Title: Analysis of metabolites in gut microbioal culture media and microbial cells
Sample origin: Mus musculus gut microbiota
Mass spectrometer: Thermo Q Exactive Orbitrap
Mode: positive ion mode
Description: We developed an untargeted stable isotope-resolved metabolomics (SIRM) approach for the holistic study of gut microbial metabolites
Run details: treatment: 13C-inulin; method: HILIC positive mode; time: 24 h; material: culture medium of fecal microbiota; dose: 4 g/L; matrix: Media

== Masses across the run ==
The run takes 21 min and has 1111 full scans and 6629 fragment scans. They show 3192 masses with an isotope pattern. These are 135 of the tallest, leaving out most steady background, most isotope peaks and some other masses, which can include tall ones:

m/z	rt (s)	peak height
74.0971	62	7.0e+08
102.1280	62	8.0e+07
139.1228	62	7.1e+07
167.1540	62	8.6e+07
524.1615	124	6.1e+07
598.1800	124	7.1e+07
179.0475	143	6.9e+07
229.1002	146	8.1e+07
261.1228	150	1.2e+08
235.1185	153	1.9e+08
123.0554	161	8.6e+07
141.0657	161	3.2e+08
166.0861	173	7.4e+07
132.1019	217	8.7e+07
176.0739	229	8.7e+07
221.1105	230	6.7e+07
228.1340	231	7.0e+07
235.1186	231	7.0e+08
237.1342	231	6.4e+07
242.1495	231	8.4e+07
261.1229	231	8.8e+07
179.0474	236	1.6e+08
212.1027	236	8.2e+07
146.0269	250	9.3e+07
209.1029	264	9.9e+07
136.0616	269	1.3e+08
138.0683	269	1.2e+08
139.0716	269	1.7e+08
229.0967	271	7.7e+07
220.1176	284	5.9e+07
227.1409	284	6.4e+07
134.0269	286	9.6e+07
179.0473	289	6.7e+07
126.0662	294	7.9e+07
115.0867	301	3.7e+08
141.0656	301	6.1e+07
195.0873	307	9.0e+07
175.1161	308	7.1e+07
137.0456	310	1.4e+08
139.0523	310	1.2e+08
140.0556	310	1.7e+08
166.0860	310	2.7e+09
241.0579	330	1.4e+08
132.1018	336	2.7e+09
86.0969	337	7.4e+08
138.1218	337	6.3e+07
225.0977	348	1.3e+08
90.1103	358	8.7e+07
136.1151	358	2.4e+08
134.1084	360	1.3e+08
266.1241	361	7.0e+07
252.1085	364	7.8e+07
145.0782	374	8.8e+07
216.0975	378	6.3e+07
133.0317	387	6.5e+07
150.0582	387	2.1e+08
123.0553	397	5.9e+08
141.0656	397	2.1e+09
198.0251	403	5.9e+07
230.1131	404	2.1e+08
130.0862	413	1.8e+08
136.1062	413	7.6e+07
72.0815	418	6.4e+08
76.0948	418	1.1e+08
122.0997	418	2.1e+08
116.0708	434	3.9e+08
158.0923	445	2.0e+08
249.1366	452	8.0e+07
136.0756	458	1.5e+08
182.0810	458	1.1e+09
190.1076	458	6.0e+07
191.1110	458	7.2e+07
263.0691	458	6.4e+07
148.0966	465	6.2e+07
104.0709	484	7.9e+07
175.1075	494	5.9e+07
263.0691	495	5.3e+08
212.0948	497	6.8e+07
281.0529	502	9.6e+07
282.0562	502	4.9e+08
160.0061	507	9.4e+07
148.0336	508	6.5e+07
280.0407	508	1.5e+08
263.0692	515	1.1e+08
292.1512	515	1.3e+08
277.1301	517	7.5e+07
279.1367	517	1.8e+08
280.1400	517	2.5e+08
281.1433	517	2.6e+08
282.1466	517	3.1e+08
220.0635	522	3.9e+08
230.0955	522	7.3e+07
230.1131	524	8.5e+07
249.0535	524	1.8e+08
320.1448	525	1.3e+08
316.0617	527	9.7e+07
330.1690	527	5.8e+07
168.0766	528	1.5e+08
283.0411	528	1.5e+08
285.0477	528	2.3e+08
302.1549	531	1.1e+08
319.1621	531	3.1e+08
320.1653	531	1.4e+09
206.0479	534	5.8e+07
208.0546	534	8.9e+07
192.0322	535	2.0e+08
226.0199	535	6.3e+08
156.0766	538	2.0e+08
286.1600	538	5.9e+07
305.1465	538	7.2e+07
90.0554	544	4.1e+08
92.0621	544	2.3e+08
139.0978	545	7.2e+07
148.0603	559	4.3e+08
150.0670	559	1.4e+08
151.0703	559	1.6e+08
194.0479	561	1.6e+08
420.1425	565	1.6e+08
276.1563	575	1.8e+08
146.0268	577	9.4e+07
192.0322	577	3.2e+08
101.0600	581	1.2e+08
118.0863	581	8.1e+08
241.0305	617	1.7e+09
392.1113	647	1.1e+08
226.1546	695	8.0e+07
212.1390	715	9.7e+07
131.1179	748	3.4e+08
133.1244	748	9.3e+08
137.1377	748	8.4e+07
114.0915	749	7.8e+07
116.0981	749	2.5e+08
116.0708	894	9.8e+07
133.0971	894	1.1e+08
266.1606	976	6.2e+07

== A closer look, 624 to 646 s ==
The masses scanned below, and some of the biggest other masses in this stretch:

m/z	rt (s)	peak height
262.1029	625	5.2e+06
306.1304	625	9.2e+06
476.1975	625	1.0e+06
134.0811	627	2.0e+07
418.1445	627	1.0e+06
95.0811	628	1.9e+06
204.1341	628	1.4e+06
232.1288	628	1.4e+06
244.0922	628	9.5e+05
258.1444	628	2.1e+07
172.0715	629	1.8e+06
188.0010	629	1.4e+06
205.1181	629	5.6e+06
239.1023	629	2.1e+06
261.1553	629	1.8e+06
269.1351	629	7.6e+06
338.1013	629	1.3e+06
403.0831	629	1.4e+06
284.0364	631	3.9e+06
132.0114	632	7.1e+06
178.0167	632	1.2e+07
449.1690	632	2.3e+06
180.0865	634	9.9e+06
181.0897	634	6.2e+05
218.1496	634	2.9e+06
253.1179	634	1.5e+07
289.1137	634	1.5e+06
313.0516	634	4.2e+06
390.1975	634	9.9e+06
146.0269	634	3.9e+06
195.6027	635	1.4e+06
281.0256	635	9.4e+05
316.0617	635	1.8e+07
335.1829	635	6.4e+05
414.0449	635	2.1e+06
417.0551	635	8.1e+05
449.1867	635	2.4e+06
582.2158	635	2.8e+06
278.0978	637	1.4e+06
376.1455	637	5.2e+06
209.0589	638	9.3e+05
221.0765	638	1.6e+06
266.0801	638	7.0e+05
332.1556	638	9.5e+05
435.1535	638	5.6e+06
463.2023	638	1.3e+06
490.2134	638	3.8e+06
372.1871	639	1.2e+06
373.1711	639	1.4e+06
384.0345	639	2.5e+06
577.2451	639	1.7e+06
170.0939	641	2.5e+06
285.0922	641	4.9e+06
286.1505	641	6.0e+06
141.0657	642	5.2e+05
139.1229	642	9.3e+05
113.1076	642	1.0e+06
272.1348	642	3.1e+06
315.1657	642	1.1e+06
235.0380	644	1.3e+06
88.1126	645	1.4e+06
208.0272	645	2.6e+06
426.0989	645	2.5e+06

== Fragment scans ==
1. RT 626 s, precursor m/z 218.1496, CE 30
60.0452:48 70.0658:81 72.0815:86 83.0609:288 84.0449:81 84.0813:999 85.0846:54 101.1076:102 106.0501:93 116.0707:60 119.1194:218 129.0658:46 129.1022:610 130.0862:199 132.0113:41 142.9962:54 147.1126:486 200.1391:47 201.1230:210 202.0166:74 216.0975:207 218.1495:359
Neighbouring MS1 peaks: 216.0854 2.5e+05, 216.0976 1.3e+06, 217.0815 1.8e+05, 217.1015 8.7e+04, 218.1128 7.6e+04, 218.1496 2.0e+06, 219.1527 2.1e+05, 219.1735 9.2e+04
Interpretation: Assigned product ions: 147.1126 C6H15N2O2+, 129.1022 C6H13N2O+, 84.0813 C5H10N+, 83.0609 C4H7N2+. Composition C9H20N3O3+; not identified further.

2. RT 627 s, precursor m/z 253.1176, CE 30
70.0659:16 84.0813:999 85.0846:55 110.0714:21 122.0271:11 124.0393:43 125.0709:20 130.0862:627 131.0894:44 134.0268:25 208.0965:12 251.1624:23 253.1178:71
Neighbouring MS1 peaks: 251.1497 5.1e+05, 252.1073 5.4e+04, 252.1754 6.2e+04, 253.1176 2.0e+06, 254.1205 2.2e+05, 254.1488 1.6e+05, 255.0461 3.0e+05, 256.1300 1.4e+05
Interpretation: Peaks explained: 130.0862 C6H12NO2+, 124.0393 C6H6NO2+, 84.0813 C5H10N+. Composition C12H17N2O4+; not identified further. Likely class: Carboxylic acids and derivatives.
Candidates for C12H16N2O4 [M+H]+, with the chance of each: NC(CCCC[n+]1cccc(C(=O)[O-])c1)C(=O)O (in silico) 0.17 | NC(CCCCNC1=CC(=O)C(=O)C=C1)C(=O)O (in silico) 0.04 | none of these 0.79

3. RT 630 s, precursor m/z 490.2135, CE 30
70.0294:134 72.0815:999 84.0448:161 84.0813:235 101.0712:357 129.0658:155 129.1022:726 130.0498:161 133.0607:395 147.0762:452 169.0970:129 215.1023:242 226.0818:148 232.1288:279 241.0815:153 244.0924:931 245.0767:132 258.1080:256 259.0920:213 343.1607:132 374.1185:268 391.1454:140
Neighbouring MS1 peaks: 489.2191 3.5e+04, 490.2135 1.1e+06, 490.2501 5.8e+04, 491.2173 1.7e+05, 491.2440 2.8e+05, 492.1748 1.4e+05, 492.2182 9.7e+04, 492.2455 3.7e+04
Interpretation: Assigned ions: 244.0924 C9H14N3O5+, 147.0762 C5H11N2O3+, 133.0607 C4H9N2O3+, 129.1022 C6H13N2O+, 101.0712 C4H9N2O+, 72.0815 C4H10N+. C19H32N5O10+; most likely C19H31N5O10 as [M+H]+. No structure assigned. Likely class: Polypeptides.
Candidates for C19H31N5O10 [M+H]+, with the chance of each: CC(C)C(N)C(=O)NC(CC(=O)O)C(=O)NC(CCC(N)=O)C(=O)NC(CCC(=O)O)C(=O)O (in silico) 0.13 | none of these 0.87

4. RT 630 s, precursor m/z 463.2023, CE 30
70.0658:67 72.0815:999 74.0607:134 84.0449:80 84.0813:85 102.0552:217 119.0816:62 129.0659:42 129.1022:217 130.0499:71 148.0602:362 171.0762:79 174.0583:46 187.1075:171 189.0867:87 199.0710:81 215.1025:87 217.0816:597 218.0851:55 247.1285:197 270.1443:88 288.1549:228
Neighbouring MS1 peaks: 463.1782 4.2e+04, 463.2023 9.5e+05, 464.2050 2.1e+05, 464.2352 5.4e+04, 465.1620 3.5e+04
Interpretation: Fragment formulas: 217.0816 C8H13N2O5+, 148.0602 C5H10NO4+, 72.0815 C4H10N+. C18H31N4O10+; most likely C18H30N4O10 as [M+H]+. No structure assigned. Likely class: Polypeptides.
Candidates for C18H30N4O10 [M+H]+, with the chance of each: CC(C)C(NC(=O)C(CC(=O)O)NC(=O)C(N)C(C)O)C(=O)NC(CCC(=O)O)C(=O)O (in silico) 0.21 | none of these 0.79

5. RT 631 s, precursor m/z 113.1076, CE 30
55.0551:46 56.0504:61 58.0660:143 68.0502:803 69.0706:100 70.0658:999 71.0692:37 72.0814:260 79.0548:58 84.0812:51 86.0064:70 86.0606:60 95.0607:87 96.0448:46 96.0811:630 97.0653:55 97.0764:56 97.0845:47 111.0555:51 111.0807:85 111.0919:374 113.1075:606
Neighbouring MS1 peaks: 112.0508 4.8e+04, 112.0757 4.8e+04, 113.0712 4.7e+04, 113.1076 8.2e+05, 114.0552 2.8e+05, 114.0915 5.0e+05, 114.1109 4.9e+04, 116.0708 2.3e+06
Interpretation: Assigned product ions: 96.0811 C6H10N+, 72.0814 C4H10N+, 70.0658 C4H8N+, 69.0706 C5H9+, 68.0502 C4H6N+, 58.0660 C3H8N+. Composition C6H13N2+; not identified further.

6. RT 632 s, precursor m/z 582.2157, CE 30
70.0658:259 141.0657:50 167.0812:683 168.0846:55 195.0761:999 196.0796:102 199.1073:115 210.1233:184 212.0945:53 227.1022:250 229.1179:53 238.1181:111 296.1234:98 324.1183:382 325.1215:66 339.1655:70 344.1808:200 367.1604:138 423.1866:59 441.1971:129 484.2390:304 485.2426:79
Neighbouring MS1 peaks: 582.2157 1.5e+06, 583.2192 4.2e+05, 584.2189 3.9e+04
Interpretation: Peaks explained: 484.2390 C21H34N5O8+, 324.1183 C14H18N3O6+, 195.0761 C9H11N2O3+, 167.0812 C8H11N2O2+. C21H37N5O12P+; most likely C21H36N5O12P as [M+H]+. No structure assigned.

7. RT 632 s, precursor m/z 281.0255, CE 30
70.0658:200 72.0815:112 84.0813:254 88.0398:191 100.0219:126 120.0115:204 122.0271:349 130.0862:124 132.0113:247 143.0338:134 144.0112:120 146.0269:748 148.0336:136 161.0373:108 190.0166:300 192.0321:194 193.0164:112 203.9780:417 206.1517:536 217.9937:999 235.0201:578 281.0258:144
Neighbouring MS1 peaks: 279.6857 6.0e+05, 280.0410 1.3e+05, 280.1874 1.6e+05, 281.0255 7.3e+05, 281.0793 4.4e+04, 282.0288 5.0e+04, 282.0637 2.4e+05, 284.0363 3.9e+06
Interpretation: Fragments: 217.9937 C7H8NO3S2+, 146.0269 C5H8NO2S+. Formula C8H12N2O5S2 ([M+H]+), rings plus double bonds: 4. No structure assigned.

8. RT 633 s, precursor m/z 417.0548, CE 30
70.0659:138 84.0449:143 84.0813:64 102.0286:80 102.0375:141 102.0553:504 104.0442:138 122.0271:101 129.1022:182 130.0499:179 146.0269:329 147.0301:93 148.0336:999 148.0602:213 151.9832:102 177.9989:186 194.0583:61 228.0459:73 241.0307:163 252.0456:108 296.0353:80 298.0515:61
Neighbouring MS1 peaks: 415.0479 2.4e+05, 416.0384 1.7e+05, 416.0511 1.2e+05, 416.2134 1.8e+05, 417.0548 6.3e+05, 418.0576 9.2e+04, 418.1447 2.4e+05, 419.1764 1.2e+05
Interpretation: Small ions: 130.0499 C5H8NO3+, 129.1022 C6H13N2O+, 102.0553 C4H8NO2+, 84.0813 C5H10N+, 84.0449 C4H6NO+.

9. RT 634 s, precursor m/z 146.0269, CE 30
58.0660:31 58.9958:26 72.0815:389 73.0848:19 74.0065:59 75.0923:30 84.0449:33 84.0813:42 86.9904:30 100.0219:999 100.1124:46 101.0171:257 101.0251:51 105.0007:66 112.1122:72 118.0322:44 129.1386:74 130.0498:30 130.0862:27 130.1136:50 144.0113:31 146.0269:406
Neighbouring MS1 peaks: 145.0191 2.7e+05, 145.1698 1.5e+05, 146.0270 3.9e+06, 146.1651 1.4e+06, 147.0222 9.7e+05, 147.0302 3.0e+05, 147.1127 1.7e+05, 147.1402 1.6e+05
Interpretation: Assigned product ions: 105.0007 C3H5O2S+, 100.0219 C4H6NS+. Composition C5H8NO2S+; not identified further. Likely class: Carboxylic acids and derivatives.
Candidates, with the chance of each: 2-methylidene-1,3-thiazolidine-4-carboxylic acid, C=C1NC(C(=O)O)CS1 as [M+H]+ 0.30 | N-acetyl-l-cysteine, CC(=O)NC(CS)C(=O)O as [M+H-H2O]+ 0.05 | 3,4-dihydro-2H-1,4-thiazine-3-carboxylic acid, O=C(O)C1CSC=CN1 as [M+H]+ (in silico) 0.03 | none of these 0.62

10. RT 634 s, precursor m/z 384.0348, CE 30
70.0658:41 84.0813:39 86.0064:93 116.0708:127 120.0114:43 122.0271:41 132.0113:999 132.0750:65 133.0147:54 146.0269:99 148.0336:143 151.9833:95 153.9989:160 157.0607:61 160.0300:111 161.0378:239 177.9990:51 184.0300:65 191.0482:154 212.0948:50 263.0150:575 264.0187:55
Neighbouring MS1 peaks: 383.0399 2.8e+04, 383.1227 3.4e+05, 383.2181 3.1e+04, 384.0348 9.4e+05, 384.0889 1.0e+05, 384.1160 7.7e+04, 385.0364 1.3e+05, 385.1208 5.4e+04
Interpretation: Small ions: 157.0607 C6H9N2O3+, 116.0708 C5H10NO2+.

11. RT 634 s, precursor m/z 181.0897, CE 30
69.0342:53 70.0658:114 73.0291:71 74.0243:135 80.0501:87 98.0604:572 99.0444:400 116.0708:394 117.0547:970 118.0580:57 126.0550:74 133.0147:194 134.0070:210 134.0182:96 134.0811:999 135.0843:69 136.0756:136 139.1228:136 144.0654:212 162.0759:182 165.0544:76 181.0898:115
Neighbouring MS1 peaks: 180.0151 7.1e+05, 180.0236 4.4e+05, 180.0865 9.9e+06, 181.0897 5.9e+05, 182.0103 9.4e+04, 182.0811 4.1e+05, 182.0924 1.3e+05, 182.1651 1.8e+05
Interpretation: C6H14NO5+; most likely C6H13NO5 as [M+H]+. No structure assigned. Likely class: Carboxylic acids and derivatives. What was isolated is the M+1 isotope of that ion.

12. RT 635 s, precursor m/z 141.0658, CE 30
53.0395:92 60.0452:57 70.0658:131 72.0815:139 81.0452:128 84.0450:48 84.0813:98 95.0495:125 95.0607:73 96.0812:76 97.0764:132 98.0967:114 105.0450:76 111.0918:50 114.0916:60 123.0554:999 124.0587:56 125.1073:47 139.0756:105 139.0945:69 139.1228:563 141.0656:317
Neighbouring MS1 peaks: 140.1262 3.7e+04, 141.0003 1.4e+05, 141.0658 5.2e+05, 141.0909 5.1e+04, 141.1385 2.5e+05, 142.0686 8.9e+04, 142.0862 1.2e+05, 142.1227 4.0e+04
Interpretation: C6H9N2O2+; most likely C6H8N2O2 as [M+H]+. No structure assigned.
Candidates for C6H8N2O2 [M+H]+, with the chance of each: imidazole propionate, O=C(O)CCc1c[nH]cn1 0.19 | none of these 0.81

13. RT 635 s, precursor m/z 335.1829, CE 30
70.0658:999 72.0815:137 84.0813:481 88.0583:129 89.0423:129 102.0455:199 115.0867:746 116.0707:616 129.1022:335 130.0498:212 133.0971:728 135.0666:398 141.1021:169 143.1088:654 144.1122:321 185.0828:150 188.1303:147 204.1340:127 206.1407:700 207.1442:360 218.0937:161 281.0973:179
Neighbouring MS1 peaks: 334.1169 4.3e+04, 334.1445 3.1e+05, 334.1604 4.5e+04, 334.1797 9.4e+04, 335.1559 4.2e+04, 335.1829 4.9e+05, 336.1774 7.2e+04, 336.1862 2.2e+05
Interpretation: Mass differences fit C5H7NO3 to 206.1407. Small ions: 133.0971 C5H13N2O2+, 116.0707 C5H10NO2+, 115.0867 C5H11N2O+, 84.0813 C5H10N+, 70.0658 C4H8N+.

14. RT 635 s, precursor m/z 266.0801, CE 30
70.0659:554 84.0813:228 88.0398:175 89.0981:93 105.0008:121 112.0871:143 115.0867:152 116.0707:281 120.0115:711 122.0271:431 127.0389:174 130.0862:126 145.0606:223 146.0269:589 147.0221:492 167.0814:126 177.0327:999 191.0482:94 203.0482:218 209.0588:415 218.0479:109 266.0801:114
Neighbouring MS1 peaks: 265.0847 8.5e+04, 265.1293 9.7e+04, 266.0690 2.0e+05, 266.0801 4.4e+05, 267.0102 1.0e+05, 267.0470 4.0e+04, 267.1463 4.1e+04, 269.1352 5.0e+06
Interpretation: Fragment formulas: 177.0327 C5H9N2O3S+, 146.0269 C5H8NO2S+, 120.0115 C3H6NO2S+. Tentative composition C8H16N3O5S+. Likely class: Carboxylic acids and derivatives.
Candidates for C8H15N3O5S [M+H]+, with the chance of each: 2-Amino-3-(Cystein-S-Yl)-Isoxazolidin-5-Yl-Acetic Acid, NC(CSC1CC(C(N)C(=O)O)ON1)C(=O)O 0.29 | NC(CSCC(N)C(=O)NCC(=O)O)C(=O)O (in silico) 0.06 | Gly-Ser-Cys, NCC(=O)NC(CO)C(=O)NC(CS)C(=O)O 0.06 | none of these 0.59

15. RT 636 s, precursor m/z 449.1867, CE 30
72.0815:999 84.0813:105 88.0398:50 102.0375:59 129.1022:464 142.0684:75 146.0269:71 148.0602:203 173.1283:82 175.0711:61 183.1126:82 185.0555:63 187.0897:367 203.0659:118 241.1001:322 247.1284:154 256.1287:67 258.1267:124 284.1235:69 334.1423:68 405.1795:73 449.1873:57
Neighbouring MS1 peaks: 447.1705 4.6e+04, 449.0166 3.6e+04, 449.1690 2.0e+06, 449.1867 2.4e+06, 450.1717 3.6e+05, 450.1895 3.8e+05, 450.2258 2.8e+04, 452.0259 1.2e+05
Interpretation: Small ions: 129.1022 C6H13N2O+, 84.0813 C5H10N+, 72.0815 C4H10N+.

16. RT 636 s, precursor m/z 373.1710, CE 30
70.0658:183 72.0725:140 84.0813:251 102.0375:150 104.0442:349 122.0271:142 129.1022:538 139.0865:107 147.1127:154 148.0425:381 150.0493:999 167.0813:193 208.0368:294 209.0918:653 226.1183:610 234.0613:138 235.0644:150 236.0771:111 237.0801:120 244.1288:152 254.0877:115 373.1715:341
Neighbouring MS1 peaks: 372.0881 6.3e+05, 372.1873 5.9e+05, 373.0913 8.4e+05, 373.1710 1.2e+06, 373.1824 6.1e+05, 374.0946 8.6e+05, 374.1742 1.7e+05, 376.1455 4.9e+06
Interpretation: Tentative composition C15H25N4O7+. Another ion of the same compound would help confirm this. The spectrum may be mixed.

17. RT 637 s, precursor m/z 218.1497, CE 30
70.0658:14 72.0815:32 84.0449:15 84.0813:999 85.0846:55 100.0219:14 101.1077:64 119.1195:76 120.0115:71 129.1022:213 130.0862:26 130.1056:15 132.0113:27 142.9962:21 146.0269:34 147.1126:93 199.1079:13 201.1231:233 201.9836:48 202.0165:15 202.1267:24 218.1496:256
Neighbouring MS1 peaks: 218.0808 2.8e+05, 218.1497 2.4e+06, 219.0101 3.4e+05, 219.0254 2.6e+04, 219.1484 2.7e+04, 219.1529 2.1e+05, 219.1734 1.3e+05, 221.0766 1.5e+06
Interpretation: Assigned ions: 201.1231 C9H17N2O3+, 84.0813 C5H10N+. Composition C9H20N3O3+; not identified further. Likely class: Carboxylic acids and derivatives.

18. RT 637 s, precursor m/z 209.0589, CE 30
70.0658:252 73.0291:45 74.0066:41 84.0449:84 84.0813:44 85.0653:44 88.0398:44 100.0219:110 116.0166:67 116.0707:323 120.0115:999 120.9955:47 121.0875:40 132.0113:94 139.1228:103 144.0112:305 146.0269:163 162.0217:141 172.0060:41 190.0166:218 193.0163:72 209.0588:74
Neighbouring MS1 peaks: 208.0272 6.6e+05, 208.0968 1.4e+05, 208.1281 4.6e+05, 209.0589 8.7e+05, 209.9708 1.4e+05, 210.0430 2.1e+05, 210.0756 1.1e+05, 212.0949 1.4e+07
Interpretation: Assigned product ions: 144.0112 C5H6NO2S+, 120.0115 C3H6NO2S+, 116.0707 C5H10NO2+. Tentatively Lanthionine, NC(CSCC(N)C(=O)O)C(=O)O or a related isomer (C6H12N2O4S, [M+H]+). Likely class: Carboxylic acids and derivatives.
Candidates for C6H12N2O4S [M+H]+, with the chance of each: Lanthionine, NC(CSCC(N)C(=O)O)C(=O)O 0.30 | none of these 0.70

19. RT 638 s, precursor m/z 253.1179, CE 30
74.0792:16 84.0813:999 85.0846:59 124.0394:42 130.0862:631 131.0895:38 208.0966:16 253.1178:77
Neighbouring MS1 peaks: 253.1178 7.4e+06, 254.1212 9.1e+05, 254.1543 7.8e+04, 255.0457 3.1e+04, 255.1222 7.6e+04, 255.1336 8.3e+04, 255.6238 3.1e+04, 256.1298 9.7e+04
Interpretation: Assigned ions: 130.0862 C6H12NO2+, 84.0813 C5H10N+. Composition C12H17N2O4+; not identified further.
Candidates for C12H16N2O4 [M+H]+, with the chance of each: NC(CCCC[n+]1cccc(C(=O)[O-])c1)C(=O)O (in silico) 0.17 | NC(CCCCNC1=CC(=O)C(=O)C=C1)C(=O)O (in silico) 0.04 | none of these 0.79

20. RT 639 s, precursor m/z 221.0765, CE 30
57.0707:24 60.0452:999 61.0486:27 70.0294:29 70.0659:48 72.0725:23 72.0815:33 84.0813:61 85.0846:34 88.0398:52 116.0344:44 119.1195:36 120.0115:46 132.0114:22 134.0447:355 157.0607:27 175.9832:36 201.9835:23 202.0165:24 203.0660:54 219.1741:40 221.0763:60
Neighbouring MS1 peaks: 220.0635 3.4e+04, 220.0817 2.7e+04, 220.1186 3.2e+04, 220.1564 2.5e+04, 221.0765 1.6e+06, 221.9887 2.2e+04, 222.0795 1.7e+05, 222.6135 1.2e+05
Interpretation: Assigned ions: 134.0447 C4H8NO4+, 60.0452 C2H6NO+. C7H13N2O6+; most likely C7H12N2O6 as [M+H]+. No structure assigned.
Candidates for C7H12N2O6 [M+H]+, with the chance of each: H-ser-asp-oh, NC(CO)C(=O)NC(CC(=O)O)C(=O)O 0.26 | none of these 0.74

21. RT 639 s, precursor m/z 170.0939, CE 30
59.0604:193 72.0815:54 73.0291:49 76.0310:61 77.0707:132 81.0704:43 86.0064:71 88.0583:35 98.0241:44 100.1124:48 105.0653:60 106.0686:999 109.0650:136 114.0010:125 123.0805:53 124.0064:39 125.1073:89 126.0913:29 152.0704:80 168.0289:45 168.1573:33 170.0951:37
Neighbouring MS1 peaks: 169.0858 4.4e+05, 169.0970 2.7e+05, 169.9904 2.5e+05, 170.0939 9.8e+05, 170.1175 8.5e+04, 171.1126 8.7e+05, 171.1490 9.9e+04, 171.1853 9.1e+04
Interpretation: Small ions: 123.0805 C8H11O+, 109.0650 C7H9O+, 77.0707 C2H9N2O+, 72.0815 C4H10N+, 59.0604 C2H7N2+.

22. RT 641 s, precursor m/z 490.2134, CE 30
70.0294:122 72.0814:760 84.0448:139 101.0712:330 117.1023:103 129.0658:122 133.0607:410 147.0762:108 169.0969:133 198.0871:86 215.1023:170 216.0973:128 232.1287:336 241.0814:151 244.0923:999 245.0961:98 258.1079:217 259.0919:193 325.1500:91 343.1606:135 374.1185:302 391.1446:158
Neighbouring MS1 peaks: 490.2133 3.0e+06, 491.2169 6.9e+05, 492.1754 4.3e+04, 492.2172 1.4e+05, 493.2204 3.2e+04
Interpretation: Assigned product ions: 244.0923 C9H14N3O5+, 232.1287 C9H18N3O4+, 133.0607 C4H9N2O3+, 72.0814 C4H10N+. C19H32N5O10+; most likely C19H31N5O10 as [M+H]+. No structure assigned. Likely class: Polypeptides.
Candidates for C19H31N5O10 [M+H]+, with the chance of each: CC(C)C(N)C(=O)NC(CC(=O)O)C(=O)NC(CCC(N)=O)C(=O)NC(CCC(=O)O)C(=O)O (in silico) 0.13 | none of these 0.87

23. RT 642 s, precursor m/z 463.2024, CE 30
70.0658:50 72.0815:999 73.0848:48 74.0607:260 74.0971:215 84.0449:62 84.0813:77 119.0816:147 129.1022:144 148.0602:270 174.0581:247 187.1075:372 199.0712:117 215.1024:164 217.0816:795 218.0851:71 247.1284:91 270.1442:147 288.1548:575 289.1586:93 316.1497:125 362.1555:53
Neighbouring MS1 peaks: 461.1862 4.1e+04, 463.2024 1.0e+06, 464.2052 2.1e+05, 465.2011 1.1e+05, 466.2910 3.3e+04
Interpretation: Assigned ions: 217.0816 C8H13N2O5+, 72.0815 C4H10N+. C18H31N4O10+; most likely C18H30N4O10 as [M+H]+. No structure assigned. Likely class: Polypeptides.
Candidates for C18H30N4O10 [M+H]+, with the chance of each: CC(C)C(NC(=O)C(CC(=O)O)NC(=O)C(N)C(C)O)C(=O)NC(CCC(=O)O)C(=O)O (in silico) 0.21 | none of these 0.79

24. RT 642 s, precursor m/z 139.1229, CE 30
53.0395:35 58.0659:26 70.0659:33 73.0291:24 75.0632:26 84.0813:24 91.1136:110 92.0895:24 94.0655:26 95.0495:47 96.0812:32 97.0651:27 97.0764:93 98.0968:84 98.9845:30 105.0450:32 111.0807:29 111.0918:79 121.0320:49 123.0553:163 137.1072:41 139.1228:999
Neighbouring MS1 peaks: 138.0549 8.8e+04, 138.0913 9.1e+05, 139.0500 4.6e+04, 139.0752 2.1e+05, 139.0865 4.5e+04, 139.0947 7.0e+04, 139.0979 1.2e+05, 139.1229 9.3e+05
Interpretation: Assigned product ions: 98.0968 C6H12N+, 97.0764 C5H9N2+. Tentative composition C8H15N2+.

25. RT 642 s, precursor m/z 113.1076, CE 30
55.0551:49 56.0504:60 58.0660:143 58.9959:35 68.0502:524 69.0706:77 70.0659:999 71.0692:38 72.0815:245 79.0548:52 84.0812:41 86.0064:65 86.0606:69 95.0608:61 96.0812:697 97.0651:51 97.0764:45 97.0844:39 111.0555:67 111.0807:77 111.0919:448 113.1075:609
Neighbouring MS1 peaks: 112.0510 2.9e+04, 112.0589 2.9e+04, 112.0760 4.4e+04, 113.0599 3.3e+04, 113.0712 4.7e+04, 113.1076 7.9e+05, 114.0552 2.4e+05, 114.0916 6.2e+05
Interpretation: Fragments: 96.0812 C6H10N+, 72.0815 C4H10N+, 70.0659 C4H8N+, 68.0502 C4H6N+. Composition C6H13N2+; not identified further.

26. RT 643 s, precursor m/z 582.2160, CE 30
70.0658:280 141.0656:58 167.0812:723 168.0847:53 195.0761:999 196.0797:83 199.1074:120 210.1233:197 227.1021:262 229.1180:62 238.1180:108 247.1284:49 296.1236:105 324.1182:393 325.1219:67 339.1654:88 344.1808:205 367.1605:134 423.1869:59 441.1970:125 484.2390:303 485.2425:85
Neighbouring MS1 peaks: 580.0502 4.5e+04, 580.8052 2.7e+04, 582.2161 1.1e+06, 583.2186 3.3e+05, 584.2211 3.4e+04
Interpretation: Peaks explained: 484.2390 C21H34N5O8+, 195.0761 C9H11N2O3+, 167.0812 C8H11N2O2+, 70.0658 C4H8N+. C21H37N5O12P+; most likely C21H36N5O12P as [M+H]+. No structure assigned.

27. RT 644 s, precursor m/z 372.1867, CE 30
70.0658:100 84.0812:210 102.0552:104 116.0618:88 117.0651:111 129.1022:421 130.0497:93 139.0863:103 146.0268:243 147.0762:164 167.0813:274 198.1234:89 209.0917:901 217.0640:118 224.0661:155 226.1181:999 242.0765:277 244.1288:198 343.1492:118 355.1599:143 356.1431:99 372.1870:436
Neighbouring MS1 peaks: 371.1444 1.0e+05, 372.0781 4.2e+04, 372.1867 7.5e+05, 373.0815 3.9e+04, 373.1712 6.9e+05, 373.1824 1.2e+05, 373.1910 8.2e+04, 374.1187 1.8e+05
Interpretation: Composition C15H26N5O6+; not identified further.

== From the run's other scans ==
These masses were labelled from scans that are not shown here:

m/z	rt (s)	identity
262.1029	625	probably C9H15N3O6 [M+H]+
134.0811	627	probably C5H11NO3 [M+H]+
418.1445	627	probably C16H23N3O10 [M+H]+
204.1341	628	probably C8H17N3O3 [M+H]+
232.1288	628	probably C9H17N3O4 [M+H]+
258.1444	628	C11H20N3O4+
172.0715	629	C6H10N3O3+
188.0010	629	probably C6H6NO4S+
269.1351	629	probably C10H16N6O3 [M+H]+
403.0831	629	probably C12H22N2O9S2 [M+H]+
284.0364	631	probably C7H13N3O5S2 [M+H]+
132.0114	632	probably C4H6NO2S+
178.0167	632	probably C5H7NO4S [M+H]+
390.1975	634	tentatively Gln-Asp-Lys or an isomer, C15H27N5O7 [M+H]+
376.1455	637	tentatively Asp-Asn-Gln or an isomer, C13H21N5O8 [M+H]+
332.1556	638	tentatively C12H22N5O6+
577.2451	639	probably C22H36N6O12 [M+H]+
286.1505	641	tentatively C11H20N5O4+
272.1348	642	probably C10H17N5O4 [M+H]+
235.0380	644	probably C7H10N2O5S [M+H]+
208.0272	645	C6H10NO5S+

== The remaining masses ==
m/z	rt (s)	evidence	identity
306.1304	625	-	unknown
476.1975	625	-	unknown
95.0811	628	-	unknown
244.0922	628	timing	probably [M+H-H2O]+ of the molecule that gives 262.1029 (C9H15N3O6)
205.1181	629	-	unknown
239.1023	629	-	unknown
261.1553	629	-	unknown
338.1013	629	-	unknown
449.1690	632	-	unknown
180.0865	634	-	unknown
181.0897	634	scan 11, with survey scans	probably an isotope peak of 180.0865
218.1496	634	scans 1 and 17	C9H20N3O3+
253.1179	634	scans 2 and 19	C12H17N2O4+
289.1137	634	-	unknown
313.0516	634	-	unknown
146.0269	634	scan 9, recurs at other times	C5H8NO2S+ (perhaps background, or a peak's tail)
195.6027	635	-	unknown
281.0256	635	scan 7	probably C8H12N2O5S2 [M+H]+
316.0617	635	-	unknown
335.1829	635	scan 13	unknown
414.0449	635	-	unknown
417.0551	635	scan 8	unknown
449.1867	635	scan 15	unknown
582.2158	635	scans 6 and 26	probably C21H36N5O12P [M+H]+
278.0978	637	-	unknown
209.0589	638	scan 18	tentatively Lanthionine or an isomer, C6H12N2O4S [M+H]+
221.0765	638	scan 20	probably C7H12N2O6 [M+H]+
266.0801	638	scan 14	tentatively C8H16N3O5S+
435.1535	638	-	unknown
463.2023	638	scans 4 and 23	probably C18H30N4O10 [M+H]+
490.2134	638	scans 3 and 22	probably C19H31N5O10 [M+H]+
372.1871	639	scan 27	C15H26N5O6+
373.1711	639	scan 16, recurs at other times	tentatively C15H25N4O7+ (the spectrum may be mixed) (perhaps background, or a peak's tail)
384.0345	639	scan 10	unknown
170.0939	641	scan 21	unknown
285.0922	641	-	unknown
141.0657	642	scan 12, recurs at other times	probably C6H8N2O2 [M+H]+ (perhaps background, or a peak's tail)
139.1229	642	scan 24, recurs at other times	tentatively C8H15N2+ (perhaps background, or a peak's tail)
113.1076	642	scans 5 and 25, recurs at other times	C6H13N2+ (perhaps background, or a peak's tail)
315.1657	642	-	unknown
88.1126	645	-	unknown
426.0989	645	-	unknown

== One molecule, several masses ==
- At 625 s, 2 masses probably come from one molecule, C9H15N3O6: 262.1029 [M+H]+ and 244.0922 [M+H-H2O]+.